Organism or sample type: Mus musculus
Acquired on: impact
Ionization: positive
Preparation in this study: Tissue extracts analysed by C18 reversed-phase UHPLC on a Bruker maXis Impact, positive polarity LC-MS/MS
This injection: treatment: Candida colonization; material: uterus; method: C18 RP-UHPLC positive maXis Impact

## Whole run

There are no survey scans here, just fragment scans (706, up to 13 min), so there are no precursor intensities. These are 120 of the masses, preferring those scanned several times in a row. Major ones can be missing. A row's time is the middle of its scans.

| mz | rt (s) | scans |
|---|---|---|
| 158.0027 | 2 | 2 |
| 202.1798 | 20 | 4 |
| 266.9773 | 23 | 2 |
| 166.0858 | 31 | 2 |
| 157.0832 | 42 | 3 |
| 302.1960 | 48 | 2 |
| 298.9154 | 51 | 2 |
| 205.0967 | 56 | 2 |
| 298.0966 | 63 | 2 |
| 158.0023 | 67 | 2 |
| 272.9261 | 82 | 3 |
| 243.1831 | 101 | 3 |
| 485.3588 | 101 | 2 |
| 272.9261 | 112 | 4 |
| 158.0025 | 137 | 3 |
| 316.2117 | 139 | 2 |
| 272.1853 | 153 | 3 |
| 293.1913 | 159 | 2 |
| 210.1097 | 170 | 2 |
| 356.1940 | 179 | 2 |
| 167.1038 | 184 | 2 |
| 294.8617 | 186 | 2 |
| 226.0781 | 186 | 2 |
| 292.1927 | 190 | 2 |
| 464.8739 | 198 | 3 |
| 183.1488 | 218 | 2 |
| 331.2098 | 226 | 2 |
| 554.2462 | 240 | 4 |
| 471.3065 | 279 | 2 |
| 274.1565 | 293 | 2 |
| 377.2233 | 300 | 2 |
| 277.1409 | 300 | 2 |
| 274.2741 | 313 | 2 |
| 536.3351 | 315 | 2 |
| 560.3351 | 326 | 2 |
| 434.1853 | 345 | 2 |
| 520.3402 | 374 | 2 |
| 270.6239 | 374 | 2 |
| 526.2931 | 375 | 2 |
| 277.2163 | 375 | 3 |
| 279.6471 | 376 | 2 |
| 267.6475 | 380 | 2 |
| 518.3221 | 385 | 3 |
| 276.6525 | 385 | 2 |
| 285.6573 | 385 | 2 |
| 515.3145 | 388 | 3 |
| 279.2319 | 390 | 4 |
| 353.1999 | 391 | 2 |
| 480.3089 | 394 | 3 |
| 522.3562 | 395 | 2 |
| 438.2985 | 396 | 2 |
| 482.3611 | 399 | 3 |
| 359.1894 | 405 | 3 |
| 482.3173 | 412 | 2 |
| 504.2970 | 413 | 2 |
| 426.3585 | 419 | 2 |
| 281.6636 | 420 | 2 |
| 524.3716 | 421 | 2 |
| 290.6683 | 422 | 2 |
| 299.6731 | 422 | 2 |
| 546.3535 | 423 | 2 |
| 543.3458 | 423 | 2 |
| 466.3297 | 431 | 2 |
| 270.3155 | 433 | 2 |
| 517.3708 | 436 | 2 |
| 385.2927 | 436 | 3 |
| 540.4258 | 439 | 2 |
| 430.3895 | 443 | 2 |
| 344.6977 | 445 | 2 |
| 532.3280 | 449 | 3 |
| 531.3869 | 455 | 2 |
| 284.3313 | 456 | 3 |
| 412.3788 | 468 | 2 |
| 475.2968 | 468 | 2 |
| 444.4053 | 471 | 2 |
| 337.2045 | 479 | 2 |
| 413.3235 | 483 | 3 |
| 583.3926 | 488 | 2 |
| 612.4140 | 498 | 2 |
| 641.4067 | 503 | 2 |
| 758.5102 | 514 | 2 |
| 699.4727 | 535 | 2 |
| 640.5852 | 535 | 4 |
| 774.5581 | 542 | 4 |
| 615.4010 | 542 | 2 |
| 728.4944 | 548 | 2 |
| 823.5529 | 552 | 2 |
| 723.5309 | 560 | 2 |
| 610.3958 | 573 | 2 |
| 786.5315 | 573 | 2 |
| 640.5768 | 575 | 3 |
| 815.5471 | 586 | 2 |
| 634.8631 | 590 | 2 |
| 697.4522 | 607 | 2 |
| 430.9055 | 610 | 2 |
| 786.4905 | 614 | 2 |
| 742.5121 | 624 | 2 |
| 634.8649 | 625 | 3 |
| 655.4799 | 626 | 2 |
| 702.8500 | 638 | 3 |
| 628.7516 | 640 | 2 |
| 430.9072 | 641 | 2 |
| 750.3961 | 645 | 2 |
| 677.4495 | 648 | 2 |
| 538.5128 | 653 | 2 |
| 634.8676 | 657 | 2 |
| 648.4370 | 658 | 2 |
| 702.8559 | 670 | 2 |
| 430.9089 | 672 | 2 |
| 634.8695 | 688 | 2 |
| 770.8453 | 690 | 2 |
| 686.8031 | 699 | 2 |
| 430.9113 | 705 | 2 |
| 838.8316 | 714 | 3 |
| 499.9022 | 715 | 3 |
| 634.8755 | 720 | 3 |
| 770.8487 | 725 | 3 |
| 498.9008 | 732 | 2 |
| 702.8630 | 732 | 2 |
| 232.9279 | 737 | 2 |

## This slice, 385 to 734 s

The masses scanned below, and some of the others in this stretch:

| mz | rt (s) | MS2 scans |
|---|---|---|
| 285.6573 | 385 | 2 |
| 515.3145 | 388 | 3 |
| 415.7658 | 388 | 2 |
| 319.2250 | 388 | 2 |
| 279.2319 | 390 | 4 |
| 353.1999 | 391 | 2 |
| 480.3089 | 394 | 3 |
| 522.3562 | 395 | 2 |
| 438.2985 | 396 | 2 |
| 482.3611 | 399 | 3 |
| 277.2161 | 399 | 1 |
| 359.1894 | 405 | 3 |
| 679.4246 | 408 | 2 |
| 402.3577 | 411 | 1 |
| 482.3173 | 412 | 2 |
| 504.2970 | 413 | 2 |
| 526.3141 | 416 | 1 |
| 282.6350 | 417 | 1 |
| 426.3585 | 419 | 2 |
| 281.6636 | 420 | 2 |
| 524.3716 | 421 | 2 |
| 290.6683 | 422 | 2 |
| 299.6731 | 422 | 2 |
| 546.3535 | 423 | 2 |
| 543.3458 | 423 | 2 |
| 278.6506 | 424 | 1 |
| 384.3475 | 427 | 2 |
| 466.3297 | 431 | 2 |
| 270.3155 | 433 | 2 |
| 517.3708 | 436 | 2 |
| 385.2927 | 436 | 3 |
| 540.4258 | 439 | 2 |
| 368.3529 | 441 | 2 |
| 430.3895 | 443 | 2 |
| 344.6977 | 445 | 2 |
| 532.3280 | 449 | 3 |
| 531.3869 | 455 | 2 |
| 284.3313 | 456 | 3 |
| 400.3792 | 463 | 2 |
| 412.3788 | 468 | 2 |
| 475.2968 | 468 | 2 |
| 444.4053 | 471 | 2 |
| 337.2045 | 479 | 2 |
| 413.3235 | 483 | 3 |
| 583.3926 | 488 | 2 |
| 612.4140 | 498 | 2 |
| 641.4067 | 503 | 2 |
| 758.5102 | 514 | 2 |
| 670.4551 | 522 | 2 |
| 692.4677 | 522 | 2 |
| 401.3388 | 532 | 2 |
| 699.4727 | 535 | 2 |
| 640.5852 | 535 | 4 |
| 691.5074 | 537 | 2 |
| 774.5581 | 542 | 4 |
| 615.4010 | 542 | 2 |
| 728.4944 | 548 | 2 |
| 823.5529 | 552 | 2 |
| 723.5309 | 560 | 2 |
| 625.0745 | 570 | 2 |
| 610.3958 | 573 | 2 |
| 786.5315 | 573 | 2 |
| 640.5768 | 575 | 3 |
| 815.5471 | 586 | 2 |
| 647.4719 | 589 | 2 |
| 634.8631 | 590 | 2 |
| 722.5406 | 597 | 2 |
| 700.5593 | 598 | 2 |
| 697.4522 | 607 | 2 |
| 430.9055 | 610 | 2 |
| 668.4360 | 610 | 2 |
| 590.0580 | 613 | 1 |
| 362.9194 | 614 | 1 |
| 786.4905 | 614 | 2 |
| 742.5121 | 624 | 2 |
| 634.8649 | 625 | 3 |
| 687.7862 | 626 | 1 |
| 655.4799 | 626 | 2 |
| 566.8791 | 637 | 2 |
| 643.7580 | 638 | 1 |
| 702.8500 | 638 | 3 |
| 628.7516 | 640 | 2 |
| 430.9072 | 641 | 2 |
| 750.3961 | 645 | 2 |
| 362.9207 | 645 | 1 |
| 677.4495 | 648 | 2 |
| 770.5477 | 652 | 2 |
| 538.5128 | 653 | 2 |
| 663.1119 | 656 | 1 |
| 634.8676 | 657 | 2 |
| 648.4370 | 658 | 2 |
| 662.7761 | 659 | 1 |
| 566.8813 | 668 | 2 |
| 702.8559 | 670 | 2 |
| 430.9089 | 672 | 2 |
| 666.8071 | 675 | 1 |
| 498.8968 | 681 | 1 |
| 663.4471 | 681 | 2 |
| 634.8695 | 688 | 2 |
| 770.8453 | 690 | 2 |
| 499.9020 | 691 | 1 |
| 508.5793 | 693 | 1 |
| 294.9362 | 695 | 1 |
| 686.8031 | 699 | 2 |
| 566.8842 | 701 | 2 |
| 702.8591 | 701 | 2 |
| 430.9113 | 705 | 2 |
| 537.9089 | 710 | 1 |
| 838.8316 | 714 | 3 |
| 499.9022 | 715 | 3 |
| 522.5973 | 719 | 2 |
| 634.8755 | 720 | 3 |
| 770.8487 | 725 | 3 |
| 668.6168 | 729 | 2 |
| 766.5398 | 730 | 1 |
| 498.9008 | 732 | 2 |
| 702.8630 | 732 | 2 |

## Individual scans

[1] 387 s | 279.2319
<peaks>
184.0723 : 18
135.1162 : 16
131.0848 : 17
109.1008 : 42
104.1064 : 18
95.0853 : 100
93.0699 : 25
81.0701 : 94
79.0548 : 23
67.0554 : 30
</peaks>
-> Probably FA 18:3, C18H30O2, as [M+H]+.
Peak formulas, by exact mass: 79.0548 C6H7+ | 81.0701 C6H9+ | 93.0699 C7H9+ | 95.0853 C7H11+ | 109.1008 C8H13+ | 131.0848 C10H11+ | 135.1162 C10H15+

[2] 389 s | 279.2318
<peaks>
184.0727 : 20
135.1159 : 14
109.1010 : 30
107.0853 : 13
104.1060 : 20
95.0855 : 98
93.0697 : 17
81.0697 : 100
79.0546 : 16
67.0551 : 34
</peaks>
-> Probably FA 18:3, C18H30O2, as [M+H]+.
Peak formulas, by exact mass: 67.0551 C5H7+ | 79.0546 C6H7+ | 81.0697 C6H9+ | 93.0697 C7H9+ | 95.0855 C7H11+ | 107.0853 C8H11+ | 109.1010 C8H13+ | 135.1159 C10H15+

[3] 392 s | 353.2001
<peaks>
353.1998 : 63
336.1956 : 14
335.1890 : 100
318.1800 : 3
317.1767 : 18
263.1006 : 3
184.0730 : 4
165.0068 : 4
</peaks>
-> Tentative formulas, best first: C16H33O6S+, score 0.63. Top candidate: [M+H]+ of C16H32O6S. If C16H33O6S+: assigned product ions: 335.1890 C16H31O5S+, 317.1767 C16H29O4S+. Neutral losses: H2O to 335.1890.

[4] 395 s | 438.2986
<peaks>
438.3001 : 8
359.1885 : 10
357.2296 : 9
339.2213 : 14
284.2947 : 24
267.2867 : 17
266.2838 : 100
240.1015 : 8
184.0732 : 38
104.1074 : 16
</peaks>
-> Tentatively the lipid LPE O-16:1 (C21H44NO6P, [M+H]+).
Peak formulas, by exact mass: 104.1074 C5H14NO+ | 184.0732 C5H15NO4P+ | 266.2838 C18H36N+ | 284.2947 C18H38NO+ | 438.3001 C21H45NO6P+ precursor

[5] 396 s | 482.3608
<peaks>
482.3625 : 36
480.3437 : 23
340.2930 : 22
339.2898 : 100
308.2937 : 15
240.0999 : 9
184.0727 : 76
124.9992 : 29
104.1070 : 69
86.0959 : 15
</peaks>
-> Probably LPC O-16:0, C24H52NO6P, as [M+H]+.
Peak formulas, by exact mass: 86.0959 C5H12N+ | 104.1070 C5H14NO+ | 124.9992 C2H6O4P+ | 184.0727 C5H15NO4P+ | 240.0999 C8H19NO5P+ | 339.2898 C21H39O3+ | 482.3625 C24H53NO6P+ precursor

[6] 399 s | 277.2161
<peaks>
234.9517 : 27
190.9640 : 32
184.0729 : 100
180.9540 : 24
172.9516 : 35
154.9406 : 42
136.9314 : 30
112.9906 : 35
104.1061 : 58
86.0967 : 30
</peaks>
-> Not annotated.

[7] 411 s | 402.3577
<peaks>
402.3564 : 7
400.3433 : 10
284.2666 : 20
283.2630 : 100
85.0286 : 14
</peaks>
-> [M]+ of C23H48NO4; a weak lead is 2-hexadecanoyloxyethyl-bis(2-hydroxyethyl)-methylazanium, CCCCCCCCCCCCCCCC(=O)OCC[N+](C)(CCO)CCO or something close to it.
Peak formulas, by exact mass: 85.0286 C4H5O2+ | 283.2630 C18H35O2+ | 402.3564 C23H48NO4+ precursor

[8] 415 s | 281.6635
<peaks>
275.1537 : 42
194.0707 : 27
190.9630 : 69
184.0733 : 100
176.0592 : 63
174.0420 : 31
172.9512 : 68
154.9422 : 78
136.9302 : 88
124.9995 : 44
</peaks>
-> Likely inorganic or metal-containing ion.

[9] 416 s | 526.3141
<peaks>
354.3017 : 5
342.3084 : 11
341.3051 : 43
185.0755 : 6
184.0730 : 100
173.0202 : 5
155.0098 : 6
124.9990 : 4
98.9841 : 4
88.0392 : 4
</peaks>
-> Tentatively the lipid LPS 18:0 (C24H48NO9P, [M+H]+).
Peak formulas, by exact mass: 88.0392 C3H6NO2+ | 124.9990 C2H6O4P+ | 155.0098 C3H8O5P+ | 173.0202 C3H10O6P+ | 184.0730 C5H15NO4P+ | 341.3051 C21H41O3+

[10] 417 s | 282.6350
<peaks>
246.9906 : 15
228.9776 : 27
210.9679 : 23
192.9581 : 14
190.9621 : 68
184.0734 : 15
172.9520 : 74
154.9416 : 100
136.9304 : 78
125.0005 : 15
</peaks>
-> Likely inorganic or metal-containing ion.

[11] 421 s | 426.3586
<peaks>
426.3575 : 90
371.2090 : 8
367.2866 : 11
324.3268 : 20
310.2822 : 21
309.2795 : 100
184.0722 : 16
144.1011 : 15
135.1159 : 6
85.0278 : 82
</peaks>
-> Best ion formula, uncertain: C25H48NO4+.
Peak formulas, by exact mass: 85.0278 C4H5O2+ | 135.1159 C10H15+ | 144.1011 C7H14NO2+ | 324.3268 C21H42NO+ | 426.3575 C25H48NO4+ precursor

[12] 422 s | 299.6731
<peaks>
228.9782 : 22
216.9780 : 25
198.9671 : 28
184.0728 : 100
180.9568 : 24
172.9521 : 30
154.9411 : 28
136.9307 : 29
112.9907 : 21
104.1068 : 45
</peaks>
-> No confident match or formula.

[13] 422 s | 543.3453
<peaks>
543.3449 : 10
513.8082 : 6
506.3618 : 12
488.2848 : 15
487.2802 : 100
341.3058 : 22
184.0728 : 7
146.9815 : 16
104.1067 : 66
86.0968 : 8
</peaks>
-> Neutral losses: C4H8 to 487.2802.

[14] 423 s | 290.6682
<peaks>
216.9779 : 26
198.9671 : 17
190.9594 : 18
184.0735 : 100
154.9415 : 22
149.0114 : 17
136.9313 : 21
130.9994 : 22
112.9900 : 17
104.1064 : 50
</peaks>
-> No annotation.

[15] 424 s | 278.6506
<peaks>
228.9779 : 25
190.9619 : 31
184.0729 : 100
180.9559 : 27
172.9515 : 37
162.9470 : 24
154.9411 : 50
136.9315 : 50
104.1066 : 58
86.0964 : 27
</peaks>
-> Likely inorganic or metal-containing ion. A better scan would help confirm this.

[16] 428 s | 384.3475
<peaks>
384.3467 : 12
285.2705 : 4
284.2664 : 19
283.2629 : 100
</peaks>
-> Best ion formula, uncertain: C23H46NO3+.
Peak formulas, by exact mass: 283.2629 C18H35O2+ | 384.3467 C23H46NO3+ precursor

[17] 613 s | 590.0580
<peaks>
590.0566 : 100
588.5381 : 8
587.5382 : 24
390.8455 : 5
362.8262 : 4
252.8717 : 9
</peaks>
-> Likely inorganic or metal-containing ion.

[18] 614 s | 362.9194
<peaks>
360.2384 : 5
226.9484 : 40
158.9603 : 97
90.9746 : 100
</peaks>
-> Likely inorganic or metal-containing ion.

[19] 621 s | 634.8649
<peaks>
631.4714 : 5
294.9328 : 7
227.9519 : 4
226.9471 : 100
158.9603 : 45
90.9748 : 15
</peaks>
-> Likely inorganic or metal-containing ion.

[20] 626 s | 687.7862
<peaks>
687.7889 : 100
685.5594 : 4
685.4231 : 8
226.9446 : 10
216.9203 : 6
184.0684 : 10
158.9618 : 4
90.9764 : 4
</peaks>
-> Likely inorganic or metal-containing ion.

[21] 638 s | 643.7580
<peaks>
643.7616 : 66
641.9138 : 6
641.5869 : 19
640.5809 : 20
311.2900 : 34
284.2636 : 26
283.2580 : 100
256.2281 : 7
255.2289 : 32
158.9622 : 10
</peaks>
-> Likely inorganic or metal-containing ion. A better scan would help confirm this.

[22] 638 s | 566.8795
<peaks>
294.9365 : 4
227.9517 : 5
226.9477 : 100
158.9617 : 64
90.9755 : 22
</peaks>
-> Likely inorganic or metal-containing ion.

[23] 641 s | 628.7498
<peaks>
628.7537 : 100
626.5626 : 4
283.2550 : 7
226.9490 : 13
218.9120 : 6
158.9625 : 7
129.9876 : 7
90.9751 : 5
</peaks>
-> Likely inorganic or metal-containing ion.

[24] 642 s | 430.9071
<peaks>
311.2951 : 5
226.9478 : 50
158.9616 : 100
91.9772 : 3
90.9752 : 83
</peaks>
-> Likely inorganic or metal-containing ion.

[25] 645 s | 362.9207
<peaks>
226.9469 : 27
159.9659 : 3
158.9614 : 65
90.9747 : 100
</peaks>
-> Likely inorganic or metal-containing ion.

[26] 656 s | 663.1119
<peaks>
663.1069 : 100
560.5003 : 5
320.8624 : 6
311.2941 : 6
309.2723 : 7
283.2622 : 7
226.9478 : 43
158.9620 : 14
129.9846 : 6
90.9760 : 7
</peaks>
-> Likely inorganic or metal-containing ion.

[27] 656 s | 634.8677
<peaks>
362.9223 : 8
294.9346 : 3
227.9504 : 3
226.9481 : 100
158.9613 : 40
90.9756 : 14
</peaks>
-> Likely inorganic or metal-containing ion.

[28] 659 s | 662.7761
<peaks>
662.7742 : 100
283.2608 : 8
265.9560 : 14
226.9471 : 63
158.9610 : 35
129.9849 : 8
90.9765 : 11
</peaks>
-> Likely inorganic or metal-containing ion.

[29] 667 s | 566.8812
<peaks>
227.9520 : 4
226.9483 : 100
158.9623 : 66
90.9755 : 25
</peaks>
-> Likely inorganic or metal-containing ion.

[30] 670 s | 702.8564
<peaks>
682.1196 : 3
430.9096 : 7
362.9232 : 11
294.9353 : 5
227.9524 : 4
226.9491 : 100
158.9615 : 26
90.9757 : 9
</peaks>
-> Probably not a sample metabolite as such: salt cluster ion, C7H14O21P2Na9+.

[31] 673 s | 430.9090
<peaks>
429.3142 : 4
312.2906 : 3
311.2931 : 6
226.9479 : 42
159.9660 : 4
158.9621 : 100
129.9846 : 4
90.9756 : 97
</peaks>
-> Likely inorganic or metal-containing ion.

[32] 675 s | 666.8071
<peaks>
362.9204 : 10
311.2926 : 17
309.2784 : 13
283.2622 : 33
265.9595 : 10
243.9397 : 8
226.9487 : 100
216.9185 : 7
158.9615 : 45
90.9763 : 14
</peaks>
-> Likely inorganic or metal-containing ion.

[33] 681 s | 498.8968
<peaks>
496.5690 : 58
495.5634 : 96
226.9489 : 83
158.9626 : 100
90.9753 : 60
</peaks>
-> Likely salt cluster ion.

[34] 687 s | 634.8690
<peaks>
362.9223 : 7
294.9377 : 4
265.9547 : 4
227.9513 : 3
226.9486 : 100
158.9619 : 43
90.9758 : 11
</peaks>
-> Likely inorganic or metal-containing ion.

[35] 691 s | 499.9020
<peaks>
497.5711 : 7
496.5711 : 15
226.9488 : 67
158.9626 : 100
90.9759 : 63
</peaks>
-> Likely inorganic or metal-containing ion.

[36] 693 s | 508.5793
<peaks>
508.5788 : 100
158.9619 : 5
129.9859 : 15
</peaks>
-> Likely inorganic or metal-containing ion. A better scan would help confirm this.

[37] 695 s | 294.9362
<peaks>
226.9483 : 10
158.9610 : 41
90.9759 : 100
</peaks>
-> Likely salt cluster ion.

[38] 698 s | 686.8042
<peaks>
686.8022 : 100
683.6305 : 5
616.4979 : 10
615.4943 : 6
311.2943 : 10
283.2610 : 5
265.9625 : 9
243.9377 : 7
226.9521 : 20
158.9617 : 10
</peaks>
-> Likely inorganic or metal-containing ion.

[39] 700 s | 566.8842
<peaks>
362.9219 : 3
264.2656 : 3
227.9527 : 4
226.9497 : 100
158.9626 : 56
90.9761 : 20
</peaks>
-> Likely salt cluster ion.

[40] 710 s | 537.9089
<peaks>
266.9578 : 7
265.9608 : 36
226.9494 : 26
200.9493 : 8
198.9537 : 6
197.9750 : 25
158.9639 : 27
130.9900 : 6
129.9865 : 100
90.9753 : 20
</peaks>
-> Likely inorganic or metal-containing ion.

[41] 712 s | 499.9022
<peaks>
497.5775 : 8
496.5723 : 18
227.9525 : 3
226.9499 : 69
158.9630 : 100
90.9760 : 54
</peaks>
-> Likely inorganic or metal-containing ion.

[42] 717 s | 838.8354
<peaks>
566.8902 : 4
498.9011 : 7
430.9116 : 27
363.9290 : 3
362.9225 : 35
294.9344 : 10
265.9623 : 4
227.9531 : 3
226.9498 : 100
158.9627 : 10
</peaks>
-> Likely salt cluster ion.

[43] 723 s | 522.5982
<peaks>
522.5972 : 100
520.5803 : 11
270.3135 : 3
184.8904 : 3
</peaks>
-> Best ion formula, uncertain: C36H76N+.

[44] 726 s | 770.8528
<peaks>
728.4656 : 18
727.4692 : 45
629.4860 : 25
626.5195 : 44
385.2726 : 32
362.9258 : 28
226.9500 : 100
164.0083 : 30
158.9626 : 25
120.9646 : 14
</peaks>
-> Likely salt cluster ion. A better scan would help confirm this.

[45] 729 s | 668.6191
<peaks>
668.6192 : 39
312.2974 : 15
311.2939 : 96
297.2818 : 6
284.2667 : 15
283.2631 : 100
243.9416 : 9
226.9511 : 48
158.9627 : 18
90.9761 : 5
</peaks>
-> Best ion formula, uncertain: C41H82NO5+.
Peak formulas, by exact mass: 283.2631 C18H35O2+ | 311.2939 C20H39O2+ | 668.6192 C41H82NO5+ precursor

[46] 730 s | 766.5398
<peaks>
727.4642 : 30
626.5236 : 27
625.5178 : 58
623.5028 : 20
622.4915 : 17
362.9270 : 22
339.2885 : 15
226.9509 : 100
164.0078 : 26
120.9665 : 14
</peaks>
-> The ion is C43H77NO8P+. Some main peaks are unassigned, so the spectrum may be mixed.

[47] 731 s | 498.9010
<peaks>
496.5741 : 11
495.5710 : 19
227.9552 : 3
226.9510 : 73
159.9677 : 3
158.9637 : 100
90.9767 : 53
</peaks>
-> Likely salt cluster ion.

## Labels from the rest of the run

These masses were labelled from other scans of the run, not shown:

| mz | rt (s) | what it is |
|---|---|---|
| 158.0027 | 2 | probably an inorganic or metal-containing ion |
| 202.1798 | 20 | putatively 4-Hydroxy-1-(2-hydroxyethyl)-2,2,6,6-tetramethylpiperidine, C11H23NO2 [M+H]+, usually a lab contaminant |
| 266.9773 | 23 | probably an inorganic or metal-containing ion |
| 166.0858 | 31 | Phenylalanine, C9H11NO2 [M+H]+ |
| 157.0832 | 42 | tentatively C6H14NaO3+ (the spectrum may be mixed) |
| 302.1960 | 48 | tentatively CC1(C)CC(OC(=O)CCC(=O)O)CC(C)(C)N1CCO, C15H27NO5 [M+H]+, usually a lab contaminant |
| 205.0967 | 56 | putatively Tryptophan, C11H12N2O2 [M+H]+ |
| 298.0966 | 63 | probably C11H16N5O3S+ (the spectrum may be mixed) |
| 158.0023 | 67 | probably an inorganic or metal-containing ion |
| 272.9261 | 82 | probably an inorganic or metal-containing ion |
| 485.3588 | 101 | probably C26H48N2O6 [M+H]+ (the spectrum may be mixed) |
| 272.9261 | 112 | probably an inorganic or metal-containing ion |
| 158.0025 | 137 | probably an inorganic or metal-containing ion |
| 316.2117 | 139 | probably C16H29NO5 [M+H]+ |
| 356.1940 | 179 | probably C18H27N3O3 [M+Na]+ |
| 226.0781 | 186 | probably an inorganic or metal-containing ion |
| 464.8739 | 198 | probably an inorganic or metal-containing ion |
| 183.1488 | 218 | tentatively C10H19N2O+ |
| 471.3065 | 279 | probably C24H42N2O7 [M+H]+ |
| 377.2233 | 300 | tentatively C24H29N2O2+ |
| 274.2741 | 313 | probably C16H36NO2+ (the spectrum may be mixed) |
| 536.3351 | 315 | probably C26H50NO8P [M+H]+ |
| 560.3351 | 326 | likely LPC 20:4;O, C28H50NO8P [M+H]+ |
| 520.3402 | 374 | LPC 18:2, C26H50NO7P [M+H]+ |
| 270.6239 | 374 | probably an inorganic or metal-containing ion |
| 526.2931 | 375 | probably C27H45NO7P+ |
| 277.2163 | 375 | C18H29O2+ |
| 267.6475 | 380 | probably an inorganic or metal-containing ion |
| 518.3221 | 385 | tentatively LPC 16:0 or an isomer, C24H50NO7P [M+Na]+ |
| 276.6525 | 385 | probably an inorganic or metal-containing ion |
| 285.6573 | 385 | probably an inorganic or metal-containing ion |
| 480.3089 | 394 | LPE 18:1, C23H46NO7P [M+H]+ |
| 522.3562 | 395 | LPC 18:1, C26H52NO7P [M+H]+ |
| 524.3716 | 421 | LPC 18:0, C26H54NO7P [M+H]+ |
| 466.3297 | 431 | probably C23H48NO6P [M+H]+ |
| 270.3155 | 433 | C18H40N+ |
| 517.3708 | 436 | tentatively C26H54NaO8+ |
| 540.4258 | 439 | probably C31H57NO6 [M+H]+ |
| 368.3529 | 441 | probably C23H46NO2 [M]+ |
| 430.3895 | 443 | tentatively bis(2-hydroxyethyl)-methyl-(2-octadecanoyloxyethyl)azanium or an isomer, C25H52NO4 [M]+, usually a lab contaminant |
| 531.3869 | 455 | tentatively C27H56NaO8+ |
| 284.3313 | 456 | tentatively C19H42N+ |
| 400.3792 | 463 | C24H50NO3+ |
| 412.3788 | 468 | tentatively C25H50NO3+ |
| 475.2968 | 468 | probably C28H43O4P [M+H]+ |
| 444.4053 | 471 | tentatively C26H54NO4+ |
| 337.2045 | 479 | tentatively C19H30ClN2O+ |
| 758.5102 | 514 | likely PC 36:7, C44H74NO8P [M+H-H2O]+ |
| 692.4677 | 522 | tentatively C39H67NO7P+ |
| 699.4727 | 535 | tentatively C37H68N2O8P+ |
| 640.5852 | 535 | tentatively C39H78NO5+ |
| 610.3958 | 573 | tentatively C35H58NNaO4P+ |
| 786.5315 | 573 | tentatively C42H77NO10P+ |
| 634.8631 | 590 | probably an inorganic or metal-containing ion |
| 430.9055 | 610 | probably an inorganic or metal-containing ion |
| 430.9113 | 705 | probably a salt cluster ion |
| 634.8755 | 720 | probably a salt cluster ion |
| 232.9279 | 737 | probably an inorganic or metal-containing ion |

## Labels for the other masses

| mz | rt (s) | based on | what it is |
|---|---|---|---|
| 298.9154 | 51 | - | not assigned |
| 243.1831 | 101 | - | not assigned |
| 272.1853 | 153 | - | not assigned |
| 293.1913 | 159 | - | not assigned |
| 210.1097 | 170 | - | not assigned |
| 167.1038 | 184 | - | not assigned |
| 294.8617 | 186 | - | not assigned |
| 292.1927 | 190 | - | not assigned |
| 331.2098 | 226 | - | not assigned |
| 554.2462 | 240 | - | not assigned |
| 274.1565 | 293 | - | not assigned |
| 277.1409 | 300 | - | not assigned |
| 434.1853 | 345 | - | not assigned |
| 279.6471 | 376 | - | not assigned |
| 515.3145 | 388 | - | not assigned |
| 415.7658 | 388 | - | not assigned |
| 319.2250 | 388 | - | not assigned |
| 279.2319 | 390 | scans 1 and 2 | likely FA 18:3, C18H30O2 [M+H]+ |
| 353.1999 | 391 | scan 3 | not assigned |
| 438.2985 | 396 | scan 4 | tentatively LPE O-16:1, C21H44NO6P [M+H]+ |
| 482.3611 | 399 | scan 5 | likely LPC O-16:0, C24H52NO6P [M+H]+ |
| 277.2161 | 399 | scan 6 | not assigned |
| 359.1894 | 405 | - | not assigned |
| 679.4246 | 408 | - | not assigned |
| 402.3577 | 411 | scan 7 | tentatively 2-hexadecanoyloxyethyl-bis(2-hydroxyethyl)-methylazanium or an isomer, C23H48NO4 [M]+, usually a lab contaminant |
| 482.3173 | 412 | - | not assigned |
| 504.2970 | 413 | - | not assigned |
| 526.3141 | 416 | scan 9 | tentatively LPS 18:0, C24H48NO9P [M+H]+ |
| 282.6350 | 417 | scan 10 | probably an inorganic or metal-containing ion |
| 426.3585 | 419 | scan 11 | tentatively C25H48NO4+ |
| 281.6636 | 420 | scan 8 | probably an inorganic or metal-containing ion |
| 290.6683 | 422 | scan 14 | not assigned |
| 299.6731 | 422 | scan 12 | not assigned |
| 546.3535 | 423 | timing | probably [M+Na]+ of the molecule that gives 524.3716 (LPC 18:0) |
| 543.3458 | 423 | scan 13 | not assigned |
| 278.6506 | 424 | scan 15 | probably an inorganic or metal-containing ion |
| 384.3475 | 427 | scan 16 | tentatively C23H46NO3+ |
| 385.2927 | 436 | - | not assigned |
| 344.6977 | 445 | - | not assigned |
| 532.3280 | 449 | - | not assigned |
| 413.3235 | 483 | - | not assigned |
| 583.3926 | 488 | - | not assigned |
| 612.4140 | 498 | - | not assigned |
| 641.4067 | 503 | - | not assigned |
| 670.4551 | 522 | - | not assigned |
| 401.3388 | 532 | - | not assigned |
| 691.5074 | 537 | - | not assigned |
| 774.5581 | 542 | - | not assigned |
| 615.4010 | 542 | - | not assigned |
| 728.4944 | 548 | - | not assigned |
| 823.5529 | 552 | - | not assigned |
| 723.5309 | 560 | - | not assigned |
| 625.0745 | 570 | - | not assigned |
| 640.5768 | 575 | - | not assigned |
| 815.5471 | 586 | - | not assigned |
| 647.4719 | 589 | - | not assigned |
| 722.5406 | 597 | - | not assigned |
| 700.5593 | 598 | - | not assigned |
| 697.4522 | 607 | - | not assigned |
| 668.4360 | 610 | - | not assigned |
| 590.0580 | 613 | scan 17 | probably an inorganic or metal-containing ion |
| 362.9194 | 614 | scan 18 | probably an inorganic or metal-containing ion |
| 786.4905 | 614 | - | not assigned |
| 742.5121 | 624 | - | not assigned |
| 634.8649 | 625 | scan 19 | probably an inorganic or metal-containing ion |
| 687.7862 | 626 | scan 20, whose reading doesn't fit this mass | not assigned |
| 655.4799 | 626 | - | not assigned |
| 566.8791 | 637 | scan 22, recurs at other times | probably an inorganic or metal-containing ion (perhaps background, or a peak's tail) |
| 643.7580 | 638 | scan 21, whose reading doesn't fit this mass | not assigned |
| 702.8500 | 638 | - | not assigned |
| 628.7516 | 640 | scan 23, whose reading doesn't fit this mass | not assigned |
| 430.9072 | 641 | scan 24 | probably an inorganic or metal-containing ion |
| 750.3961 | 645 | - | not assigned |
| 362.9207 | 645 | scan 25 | probably an inorganic or metal-containing ion |
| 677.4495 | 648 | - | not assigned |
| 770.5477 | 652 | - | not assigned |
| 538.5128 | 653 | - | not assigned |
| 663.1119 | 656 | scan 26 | probably an inorganic or metal-containing ion |
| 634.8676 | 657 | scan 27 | probably an inorganic or metal-containing ion |
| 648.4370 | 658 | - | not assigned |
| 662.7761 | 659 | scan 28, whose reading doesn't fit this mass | not assigned |
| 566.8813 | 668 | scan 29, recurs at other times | probably an inorganic or metal-containing ion (perhaps background, or a peak's tail) |
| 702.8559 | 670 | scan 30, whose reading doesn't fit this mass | not assigned |
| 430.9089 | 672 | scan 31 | probably an inorganic or metal-containing ion |
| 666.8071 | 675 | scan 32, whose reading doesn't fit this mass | not assigned |
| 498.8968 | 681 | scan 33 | probably a salt cluster ion |
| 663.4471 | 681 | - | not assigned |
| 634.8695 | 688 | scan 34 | probably an inorganic or metal-containing ion |
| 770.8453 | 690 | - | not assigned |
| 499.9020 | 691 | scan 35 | probably an inorganic or metal-containing ion |
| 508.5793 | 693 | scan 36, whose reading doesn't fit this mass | not assigned |
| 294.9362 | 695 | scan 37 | probably a salt cluster ion |
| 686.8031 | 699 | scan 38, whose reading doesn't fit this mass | not assigned |
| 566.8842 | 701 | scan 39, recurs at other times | probably a salt cluster ion (perhaps background, or a peak's tail) |
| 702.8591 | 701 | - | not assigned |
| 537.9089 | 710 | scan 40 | probably an inorganic or metal-containing ion |
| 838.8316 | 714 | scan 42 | probably a salt cluster ion |
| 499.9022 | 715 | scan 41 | probably an inorganic or metal-containing ion |
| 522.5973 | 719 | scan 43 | tentatively C36H76N+ |
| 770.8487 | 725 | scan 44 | probably a salt cluster ion |
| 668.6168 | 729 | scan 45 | tentatively C41H82NO5+ |
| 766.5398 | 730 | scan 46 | probably C43H77NO8P+ (the spectrum may be mixed) |
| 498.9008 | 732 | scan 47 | probably a salt cluster ion |
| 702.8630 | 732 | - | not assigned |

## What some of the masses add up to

- At 421 s, 2 masses probably come from one molecule, LPC 18:0 (C26H54NO7P): 524.3716 [M+H]+ and 546.3535 [M+Na]+.